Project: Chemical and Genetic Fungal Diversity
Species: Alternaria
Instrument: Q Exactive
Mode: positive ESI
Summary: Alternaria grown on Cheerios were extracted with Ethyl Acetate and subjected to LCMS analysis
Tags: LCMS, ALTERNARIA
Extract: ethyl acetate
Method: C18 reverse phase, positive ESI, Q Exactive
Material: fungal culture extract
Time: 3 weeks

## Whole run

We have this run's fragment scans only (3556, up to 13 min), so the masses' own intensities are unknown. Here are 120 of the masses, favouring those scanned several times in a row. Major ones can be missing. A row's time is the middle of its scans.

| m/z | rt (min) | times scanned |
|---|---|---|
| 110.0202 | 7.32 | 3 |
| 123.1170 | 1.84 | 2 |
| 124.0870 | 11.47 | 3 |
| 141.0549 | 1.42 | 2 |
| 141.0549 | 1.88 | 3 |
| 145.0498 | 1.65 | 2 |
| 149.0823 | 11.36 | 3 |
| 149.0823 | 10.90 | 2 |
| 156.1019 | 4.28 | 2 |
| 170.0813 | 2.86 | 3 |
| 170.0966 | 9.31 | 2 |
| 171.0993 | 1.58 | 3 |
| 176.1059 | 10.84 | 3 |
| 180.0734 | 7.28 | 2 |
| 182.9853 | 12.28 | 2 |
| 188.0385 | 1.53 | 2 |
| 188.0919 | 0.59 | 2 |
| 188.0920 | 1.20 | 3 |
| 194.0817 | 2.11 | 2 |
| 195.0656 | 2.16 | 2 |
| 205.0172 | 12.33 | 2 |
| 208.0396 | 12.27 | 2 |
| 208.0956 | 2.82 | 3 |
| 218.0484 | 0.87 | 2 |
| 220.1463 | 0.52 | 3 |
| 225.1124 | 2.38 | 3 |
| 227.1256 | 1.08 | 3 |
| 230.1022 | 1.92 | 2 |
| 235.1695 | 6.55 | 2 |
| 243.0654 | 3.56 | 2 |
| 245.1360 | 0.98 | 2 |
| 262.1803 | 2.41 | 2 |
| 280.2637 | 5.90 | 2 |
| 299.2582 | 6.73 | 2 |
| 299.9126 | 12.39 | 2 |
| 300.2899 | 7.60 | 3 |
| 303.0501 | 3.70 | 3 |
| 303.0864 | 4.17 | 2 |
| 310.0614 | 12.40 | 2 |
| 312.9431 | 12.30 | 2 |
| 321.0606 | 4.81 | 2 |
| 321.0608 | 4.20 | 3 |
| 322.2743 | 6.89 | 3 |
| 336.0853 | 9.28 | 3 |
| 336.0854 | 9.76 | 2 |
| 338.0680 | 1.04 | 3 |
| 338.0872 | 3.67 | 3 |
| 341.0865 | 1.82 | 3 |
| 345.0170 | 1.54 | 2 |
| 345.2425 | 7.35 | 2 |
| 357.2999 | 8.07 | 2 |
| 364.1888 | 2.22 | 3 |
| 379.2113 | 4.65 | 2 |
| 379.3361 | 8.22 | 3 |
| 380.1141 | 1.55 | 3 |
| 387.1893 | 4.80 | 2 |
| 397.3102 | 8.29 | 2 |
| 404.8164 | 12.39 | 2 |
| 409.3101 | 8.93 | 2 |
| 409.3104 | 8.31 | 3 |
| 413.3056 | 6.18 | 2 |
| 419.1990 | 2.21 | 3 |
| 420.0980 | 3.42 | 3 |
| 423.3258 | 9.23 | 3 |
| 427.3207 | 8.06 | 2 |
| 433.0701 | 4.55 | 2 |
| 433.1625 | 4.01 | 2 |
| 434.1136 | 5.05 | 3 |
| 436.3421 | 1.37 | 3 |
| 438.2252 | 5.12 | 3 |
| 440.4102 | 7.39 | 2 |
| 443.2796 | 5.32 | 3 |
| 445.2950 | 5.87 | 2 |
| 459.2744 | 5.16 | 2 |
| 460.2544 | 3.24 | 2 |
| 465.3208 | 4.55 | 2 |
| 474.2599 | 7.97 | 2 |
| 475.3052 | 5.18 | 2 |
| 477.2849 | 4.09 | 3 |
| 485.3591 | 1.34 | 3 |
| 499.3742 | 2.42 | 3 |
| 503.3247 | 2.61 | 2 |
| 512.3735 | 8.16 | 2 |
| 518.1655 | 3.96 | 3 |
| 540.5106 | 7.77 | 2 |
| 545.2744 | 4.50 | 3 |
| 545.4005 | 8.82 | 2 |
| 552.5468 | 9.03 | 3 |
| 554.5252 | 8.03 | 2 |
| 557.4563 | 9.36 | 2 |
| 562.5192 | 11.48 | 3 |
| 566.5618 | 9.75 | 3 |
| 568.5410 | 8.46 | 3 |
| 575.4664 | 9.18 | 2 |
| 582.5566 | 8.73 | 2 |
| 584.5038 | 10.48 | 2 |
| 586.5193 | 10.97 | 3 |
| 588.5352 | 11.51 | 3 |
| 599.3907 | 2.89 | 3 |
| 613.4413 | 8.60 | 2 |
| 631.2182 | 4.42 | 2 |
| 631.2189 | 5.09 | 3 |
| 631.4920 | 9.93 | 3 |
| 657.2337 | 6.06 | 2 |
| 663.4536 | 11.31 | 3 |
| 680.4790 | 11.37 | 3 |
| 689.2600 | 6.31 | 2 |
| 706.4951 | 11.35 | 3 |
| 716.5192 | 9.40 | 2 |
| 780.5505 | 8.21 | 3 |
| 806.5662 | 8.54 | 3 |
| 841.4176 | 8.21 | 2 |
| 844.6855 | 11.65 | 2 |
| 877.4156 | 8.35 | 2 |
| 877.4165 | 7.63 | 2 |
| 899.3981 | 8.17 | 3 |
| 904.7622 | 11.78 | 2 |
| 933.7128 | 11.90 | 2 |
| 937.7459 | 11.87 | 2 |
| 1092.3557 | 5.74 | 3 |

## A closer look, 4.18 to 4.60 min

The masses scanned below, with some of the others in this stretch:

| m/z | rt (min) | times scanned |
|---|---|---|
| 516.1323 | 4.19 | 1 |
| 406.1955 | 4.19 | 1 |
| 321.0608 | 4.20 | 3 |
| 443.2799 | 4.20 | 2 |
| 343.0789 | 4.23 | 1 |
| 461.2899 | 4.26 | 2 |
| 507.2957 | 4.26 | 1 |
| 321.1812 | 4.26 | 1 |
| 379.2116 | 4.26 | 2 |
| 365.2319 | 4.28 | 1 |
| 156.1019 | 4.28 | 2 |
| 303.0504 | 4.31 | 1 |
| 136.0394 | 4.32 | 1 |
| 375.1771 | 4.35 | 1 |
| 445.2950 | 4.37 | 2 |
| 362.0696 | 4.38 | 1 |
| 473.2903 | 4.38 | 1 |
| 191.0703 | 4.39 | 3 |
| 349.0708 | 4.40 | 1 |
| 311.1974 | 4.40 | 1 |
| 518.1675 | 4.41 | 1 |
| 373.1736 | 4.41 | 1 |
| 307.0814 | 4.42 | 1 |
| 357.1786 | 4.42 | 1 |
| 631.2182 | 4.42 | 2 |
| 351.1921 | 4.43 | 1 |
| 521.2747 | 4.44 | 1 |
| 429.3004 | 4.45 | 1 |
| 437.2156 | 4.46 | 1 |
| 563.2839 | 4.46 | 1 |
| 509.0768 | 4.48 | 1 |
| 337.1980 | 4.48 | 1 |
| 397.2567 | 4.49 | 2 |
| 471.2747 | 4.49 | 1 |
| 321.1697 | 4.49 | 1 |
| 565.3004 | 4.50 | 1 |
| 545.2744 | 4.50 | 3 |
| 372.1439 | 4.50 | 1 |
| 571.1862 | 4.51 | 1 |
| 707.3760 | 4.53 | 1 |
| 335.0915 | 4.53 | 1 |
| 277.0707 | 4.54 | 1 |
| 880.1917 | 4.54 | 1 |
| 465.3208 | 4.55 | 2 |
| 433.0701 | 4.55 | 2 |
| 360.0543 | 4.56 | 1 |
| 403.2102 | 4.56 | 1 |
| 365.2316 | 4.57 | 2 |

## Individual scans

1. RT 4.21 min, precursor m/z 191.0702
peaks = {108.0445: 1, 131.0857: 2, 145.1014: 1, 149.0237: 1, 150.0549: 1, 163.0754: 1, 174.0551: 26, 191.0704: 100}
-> Composition C11H11O3+; not identified further. A better scan would help confirm this.

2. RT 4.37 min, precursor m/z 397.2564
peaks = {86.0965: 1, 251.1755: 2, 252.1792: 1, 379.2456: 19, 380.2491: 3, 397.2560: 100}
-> C20H38NaO6+; most likely C20H38O6 as [M+Na]+. No structure assigned. Estimated probability 0.90. Class: Prenol lipids.
Fragment ions: 379.2456 = C20H36NaO5+; 397.2560 = C20H38NaO6+ (precursor)

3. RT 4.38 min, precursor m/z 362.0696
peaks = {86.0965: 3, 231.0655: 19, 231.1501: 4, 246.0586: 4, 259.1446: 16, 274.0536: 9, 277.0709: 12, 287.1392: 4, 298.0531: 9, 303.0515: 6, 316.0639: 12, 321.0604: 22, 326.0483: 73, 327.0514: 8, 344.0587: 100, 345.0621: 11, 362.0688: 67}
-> Best ion formula, uncertain: C17H16NO6S+. Estimated probability 0.63.
Fragment ions: 231.0655 = C13H11O4+; 246.0586 = C13H12NO2S+; 274.0536 = C14H12NO3S+; 277.0709 = C14H13O6+; 298.0531 = C16H12NO3S+; 316.0639 = C16H14NO4S+; 326.0483 = C17H12NO4S+; 344.0587 = C17H14NO5S+; 362.0688 = C17H16NO6S+ (precursor)

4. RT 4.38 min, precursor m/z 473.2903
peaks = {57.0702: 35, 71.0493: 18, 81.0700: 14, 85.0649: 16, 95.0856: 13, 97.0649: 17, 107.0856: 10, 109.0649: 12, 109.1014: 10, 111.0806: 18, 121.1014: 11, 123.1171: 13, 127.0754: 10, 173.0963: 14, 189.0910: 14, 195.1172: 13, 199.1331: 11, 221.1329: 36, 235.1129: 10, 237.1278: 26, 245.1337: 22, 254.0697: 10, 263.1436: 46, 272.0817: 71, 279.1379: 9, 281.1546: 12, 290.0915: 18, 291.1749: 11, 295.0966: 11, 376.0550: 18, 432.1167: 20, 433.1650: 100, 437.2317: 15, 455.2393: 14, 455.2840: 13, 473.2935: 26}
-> C28H41O6+; most likely C28H40O6 as [M+H]+. No structure assigned.

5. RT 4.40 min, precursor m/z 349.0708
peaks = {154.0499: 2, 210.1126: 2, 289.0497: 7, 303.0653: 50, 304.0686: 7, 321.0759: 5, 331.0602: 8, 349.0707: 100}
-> C20H13O6+; most likely C20H12O6 as [M+H]+. No structure assigned. Estimated probability 0.86.
Fragment ions: 303.0653 = C19H11O4+; 321.0759 = C19H13O5+; 331.0602 = C20H11O5+; 349.0707 = C20H13O6+ (precursor)
Candidates for C20H12O6 [M+H]+, with the chance of each: O=c1ccc2c3c4c(c(O)cc3c3ccc(O)c1c3-2)C(O)C1OC1C=4O: 18%; Daldinone B, O=C1C(O)c2c(O)cc3c(c2C2OC12)-c1ccc(O)c2c(O)ccc-3c12: 4%; Altertoxin III, O=C1c2c(O)ccc3c2C(c2ccc(O)c4c2C3C2OC2C4=O)C2OC12: 4%; O=C1c2c(O)ccc3c2C(C2OC12)C1c2c-3ccc(O)c2C(=O)C2OC21 (in silico): 4%; none of these: 70%

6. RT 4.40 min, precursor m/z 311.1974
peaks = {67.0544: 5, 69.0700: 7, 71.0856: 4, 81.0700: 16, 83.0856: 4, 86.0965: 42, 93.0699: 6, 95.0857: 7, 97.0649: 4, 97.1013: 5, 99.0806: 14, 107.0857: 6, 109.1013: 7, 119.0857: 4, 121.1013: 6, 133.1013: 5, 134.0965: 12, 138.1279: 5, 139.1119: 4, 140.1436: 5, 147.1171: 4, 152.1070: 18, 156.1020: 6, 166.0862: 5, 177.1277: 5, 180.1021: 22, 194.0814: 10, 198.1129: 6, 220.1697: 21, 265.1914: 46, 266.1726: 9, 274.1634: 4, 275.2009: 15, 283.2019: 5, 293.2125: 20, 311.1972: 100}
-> C16H27N2O4+; most likely C16H26N2O4 as [M+H]+. No structure assigned. A better scan would help confirm this. Estimated probability 0.73.
Fragment ions: 67.0544 = C5H7+; 69.0700 = C5H9+; 71.0856 = C5H11+; 81.0700 = C6H9+; 83.0856 = C6H11+; 86.0965 = C5H12N+; 93.0699 = C7H9+; 95.0857 = C7H11+; 97.0649 = C6H9O+; 97.1013 = C7H13+; 99.0806 = C6H11O+; 107.0857 = C8H11+; 109.1013 = C8H13+; 119.0857 = C9H11+; 121.1013 = C9H13+; 133.1013 = C10H13+; 134.0965 = C9H12N+; 138.1279 = C9H16N+; 139.1119 = C9H15O+; 140.1436 = C9H18N+; 147.1171 = C11H15+; 152.1070 = C9H14NO+; 156.1020 = C8H14NO2+; 166.0862 = C9H12NO2+; 177.1277 = C12H17O+; 180.1021 = C10H14NO2+; 194.0814 = C10H12NO3+; 198.1129 = C10H16NO3+; 220.1697 = C14H22NO+; 265.1914 = C15H25N2O2+; 283.2019 = C15H27N2O3+; 311.1972 = C16H27N2O4+ (precursor)

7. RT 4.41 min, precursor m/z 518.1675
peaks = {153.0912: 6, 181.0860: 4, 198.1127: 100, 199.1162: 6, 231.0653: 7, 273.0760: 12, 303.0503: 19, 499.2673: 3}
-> By mass alone: 153.0912 C9H13O2+. Candidate ion formulas, none certain: C25H28NO11+, score 0.24.

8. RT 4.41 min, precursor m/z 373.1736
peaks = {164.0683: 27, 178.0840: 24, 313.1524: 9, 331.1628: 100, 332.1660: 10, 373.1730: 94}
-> Best ion formula, uncertain: C18H26N2NaO5+. Estimated probability 0.58.
Fragment ions: 164.0683 = C7H11NNaO2+; 178.0840 = C8H13NNaO2+; 313.1524 = C16H22N2NaO3+; 331.1628 = C16H24N2NaO4+; 373.1730 = C18H26N2NaO5+ (precursor)
Candidates for C18H26N2O5 [M+Na]+, with the chance of each: COC(=O)C(Cc1ccc(O)cc1)NC(=O)C(CC(C)C)NC(C)=O: 6%; COc1ccc(N(CCC(=O)NCC2CCCO2)C(C)=O)c(OC)c1: 5%; COc1ccc(N(CCNC(=O)C2CCOCC2)C(C)=O)c(OC)c1: 4%; none of these: 85%

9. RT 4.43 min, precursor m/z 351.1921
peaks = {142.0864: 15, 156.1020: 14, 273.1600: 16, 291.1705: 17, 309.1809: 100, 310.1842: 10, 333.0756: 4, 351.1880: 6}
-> Mass differences fit C2H2O to 309.1809, C2H4O2 to 291.1705. Candidate ion formulas, none certain: C18H27N2O5+, score 0.63. Top candidate: [M+H]+ of C18H26N2O5. Under C18H27N2O5+: fragments: 309.1809 C16H25N2O4+, 291.1705 C16H23N2O3+, 273.1600 C16H21N2O2+, 156.1020 C8H14NO2+, 142.0864 C7H12NO2+.

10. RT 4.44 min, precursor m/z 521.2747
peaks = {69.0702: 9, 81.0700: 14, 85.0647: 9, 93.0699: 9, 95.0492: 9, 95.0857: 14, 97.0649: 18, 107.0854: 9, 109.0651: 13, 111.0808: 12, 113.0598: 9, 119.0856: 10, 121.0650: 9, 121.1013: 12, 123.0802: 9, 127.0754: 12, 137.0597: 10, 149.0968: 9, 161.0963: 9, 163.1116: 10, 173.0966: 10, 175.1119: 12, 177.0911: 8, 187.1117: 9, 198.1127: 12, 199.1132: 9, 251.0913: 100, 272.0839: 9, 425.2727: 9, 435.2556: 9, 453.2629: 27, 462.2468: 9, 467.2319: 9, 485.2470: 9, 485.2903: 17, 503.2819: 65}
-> Composition C28H41O9+; not identified further. Estimated probability 0.95.
Fragment ions: 69.0702 = C5H9+; 81.0700 = C6H9+; 85.0647 = C5H9O+; 93.0699 = C7H9+; 95.0492 = C6H7O+; 95.0857 = C7H11+; 97.0649 = C6H9O+; 107.0854 = C8H11+; 109.0651 = C7H9O+; 111.0808 = C7H11O+; 113.0598 = C6H9O2+; 119.0856 = C9H11+; 121.0650 = C8H9O+; 121.1013 = C9H13+; 123.0802 = C8H11O+; 127.0754 = C7H11O2+; 137.0597 = C8H9O2+; 149.0968 = C10H13O+; 161.0963 = C11H13O+; 163.1116 = C11H15O+; 173.0966 = C12H13O+; 175.1119 = C12H15O+; 177.0911 = C11H13O2+; 187.1117 = C13H15O+; 251.0913 = C13H15O5+

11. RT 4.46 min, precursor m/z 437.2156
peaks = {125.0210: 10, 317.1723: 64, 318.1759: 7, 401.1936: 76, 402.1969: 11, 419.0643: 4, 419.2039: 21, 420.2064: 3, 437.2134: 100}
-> Mass differences fit 2 H2O to 401.1936. Candidate ion formulas, none certain: C21H34NaO8+, score 0.37.

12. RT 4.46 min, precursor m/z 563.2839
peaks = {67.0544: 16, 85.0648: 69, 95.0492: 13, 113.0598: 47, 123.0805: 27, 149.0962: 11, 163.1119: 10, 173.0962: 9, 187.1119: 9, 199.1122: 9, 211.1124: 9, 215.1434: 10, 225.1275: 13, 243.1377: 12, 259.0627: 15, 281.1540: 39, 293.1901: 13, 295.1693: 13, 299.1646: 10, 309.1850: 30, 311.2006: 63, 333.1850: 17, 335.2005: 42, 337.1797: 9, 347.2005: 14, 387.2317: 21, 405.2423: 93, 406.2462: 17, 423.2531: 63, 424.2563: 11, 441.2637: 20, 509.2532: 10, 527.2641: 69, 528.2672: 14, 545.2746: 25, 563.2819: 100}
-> Mass differences fit H2O to 545.2746, 2 H2O to 527.2641, 3 H2O to 509.2532. By mass alone: 163.1119 C11H15O+, 149.0962 C10H13O+, 123.0805 C8H11O+, 113.0598 C6H9O2+, 95.0492 C6H7O+, 85.0648 C5H9O+, 67.0544 C5H7+. Candidate ion formulas, none certain: C24H44N4O9P+, score 0.22.

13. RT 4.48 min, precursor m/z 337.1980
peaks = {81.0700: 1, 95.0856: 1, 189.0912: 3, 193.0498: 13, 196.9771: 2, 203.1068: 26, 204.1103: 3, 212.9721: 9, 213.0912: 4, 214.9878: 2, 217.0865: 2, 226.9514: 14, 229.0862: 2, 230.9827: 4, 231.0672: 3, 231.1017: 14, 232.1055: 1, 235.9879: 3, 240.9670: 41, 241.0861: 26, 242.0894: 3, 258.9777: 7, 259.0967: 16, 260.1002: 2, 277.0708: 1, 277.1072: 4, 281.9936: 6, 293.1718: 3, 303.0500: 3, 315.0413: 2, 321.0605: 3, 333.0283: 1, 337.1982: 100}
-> Best ion formula, uncertain: C17H30NaO5+. A better scan would help confirm this. Much of the strong signal is not assigned to this ion.

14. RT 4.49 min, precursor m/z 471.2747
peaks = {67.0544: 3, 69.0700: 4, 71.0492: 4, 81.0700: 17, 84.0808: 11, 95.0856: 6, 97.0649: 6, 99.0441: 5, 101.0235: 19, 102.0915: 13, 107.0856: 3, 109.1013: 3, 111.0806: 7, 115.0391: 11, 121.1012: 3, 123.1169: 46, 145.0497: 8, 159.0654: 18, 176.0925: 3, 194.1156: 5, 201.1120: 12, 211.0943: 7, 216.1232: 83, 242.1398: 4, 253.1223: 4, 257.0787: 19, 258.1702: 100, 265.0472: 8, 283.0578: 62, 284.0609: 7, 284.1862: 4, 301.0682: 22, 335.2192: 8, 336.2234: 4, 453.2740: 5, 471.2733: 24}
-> By mass alone: 159.0654 C7H11O4+, 145.0497 C6H9O4+, 123.1169 C9H15+, 115.0391 C5H7O3+, 111.0806 C7H11O+, 102.0915 C5H12NO+, 101.0235 C4H5O3+, 99.0441 C5H7O2+, 97.0649 C6H9O+, 95.0856 C7H11+, 84.0808 C5H10N+, 81.0700 C6H9+.

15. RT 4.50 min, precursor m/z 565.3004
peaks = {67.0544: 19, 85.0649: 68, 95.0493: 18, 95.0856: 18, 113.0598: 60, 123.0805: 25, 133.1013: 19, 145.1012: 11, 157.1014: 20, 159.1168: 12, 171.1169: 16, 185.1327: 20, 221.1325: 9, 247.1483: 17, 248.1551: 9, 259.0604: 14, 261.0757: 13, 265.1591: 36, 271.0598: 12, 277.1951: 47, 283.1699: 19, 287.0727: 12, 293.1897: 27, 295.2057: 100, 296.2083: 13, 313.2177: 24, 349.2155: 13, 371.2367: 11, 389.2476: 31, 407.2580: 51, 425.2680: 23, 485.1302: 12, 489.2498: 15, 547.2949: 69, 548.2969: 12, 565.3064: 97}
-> By mass alone: 171.1169 C13H15+, 159.1168 C12H15+, 157.1014 C12H13+, 145.1012 C11H13+, 133.1013 C10H13+, 123.0805 C8H11O+, 113.0598 C6H9O2+, 95.0856 C7H11+, 95.0493 C6H7O+, 85.0649 C5H9O+, 67.0544 C5H7+.

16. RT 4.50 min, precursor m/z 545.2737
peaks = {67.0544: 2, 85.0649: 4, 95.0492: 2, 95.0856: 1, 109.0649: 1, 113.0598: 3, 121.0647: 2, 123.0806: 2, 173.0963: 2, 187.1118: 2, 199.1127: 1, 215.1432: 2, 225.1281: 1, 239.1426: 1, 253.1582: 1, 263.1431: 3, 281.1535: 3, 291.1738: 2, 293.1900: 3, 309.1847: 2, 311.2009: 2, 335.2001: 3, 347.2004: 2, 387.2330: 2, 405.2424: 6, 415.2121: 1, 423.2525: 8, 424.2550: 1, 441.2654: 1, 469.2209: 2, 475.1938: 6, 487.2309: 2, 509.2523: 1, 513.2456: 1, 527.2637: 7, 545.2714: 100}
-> Mass differences fit H2O to 527.2637, 2 H2O to 509.2523. By mass alone: 123.0806 C8H11O+, 121.0647 C8H9O+, 113.0598 C6H9O2+, 109.0649 C7H9O+, 95.0856 C7H11+, 95.0492 C6H7O+, 85.0649 C5H9O+, 67.0544 C5H7+. Candidate ion formulas, none certain: C29H38N4NaO5+, score 0.12.

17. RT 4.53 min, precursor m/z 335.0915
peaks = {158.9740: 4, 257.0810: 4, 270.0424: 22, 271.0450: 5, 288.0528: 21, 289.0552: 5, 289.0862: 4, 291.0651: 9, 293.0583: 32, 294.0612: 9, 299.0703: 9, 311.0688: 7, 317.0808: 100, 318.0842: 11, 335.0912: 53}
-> C20H15O5+; most likely C20H14O5 as [M+H]+. No structure assigned. Estimated probability 0.87.
Fragment ions: 291.0651 = C18H11O4+; 299.0703 = C20H11O3+; 317.0808 = C20H13O4+; 335.0912 = C20H15O5+ (precursor)
Candidates for C20H14O5 [M+H]+, with the chance of each: O=C1C=Cc2c3c4c(c(O)ccc4c4ccc(O)c1c24)C(O)CC3O (in silico): 9%; O=C1CC2C(=C3c4c2ccc(O)c4C(=O)CC3O)c2cccc(O)c21 (in silico): 4%; none of these: 87%

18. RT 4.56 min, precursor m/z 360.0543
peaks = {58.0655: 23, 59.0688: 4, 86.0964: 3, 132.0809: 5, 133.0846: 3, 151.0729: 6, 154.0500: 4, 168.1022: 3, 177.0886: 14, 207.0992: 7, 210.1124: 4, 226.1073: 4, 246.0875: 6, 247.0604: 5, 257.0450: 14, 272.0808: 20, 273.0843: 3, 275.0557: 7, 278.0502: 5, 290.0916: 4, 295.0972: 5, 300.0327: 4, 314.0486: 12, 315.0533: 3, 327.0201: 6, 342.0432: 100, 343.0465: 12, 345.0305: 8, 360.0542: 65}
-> C17H14NO6S+; most likely C17H13NO6S as [M+H]+. No structure assigned. A better scan would help confirm this. Estimated probability 0.72.
Fragment ions: 132.0809 = C9H10N+; 247.0604 = C13H11O5+; 257.0450 = C14H9O5+; 275.0557 = C14H11O6+; 300.0327 = C15H10NO4S+; 314.0486 = C16H12NO4S+; 342.0432 = C17H12NO5S+; 360.0542 = C17H14NO6S+ (precursor)

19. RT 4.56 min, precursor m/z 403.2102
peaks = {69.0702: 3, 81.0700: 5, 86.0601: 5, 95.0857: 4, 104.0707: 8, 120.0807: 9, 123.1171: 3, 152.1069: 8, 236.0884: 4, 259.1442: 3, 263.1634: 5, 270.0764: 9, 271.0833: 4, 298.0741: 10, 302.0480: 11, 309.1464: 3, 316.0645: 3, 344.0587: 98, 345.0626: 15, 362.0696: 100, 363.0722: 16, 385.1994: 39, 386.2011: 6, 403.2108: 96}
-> C21H32NaO6+; most likely C21H32O6 as [M+Na]+. No structure assigned. Much of the strong signal is not assigned to this ion.

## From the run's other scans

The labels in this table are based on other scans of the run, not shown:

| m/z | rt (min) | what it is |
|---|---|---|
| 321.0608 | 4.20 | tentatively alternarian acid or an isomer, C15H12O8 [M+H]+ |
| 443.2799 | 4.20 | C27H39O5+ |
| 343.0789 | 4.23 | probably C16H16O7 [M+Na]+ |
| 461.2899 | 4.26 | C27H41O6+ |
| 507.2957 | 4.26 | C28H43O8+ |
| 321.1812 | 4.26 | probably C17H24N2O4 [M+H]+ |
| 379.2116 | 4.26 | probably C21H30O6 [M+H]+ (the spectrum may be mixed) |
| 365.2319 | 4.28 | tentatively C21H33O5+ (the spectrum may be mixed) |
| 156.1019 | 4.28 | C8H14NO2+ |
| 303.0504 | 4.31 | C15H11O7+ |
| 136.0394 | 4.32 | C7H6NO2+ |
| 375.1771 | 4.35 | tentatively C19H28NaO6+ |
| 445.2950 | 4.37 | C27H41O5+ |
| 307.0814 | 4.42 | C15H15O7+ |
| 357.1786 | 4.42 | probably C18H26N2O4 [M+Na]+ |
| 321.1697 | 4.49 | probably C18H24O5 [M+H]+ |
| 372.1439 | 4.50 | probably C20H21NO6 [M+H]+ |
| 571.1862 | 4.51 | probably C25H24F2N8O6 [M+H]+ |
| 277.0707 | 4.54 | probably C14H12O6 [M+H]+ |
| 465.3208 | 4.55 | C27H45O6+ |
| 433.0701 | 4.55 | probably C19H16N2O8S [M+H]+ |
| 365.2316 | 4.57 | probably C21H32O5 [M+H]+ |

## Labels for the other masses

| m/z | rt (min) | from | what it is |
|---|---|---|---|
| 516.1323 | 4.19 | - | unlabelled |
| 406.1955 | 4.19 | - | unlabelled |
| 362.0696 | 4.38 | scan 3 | tentatively C17H16NO6S+ |
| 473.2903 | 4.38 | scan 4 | probably C28H40O6 [M+H]+ |
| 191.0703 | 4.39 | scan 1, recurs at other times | probably C11H11O3+ (perhaps background, or a peak's tail) |
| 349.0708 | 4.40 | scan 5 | probably C20H12O6 [M+H]+ |
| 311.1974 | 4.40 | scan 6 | probably C16H26N2O4 [M+H]+ |
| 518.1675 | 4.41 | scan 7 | unlabelled |
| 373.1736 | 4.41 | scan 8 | tentatively C18H26N2NaO5+ |
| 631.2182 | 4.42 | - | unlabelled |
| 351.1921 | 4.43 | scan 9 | unlabelled |
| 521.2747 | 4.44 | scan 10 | C28H41O9+ |
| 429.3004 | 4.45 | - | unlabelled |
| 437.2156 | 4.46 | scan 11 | unlabelled |
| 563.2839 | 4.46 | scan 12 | unlabelled |
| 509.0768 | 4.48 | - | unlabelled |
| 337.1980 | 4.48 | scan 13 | tentatively C17H30NaO5+ (the spectrum may be mixed) |
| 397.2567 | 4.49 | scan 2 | probably C20H38O6 [M+Na]+ |
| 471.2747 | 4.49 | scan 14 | unlabelled |
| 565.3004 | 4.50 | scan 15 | unlabelled |
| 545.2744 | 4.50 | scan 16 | unlabelled |
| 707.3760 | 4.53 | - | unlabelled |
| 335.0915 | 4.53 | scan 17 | probably C20H14O5 [M+H]+ |
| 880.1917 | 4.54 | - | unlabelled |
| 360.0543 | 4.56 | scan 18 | probably C17H13NO6S [M+H]+ |
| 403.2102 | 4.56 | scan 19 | probably C21H32O6 [M+Na]+ (the spectrum may be mixed) |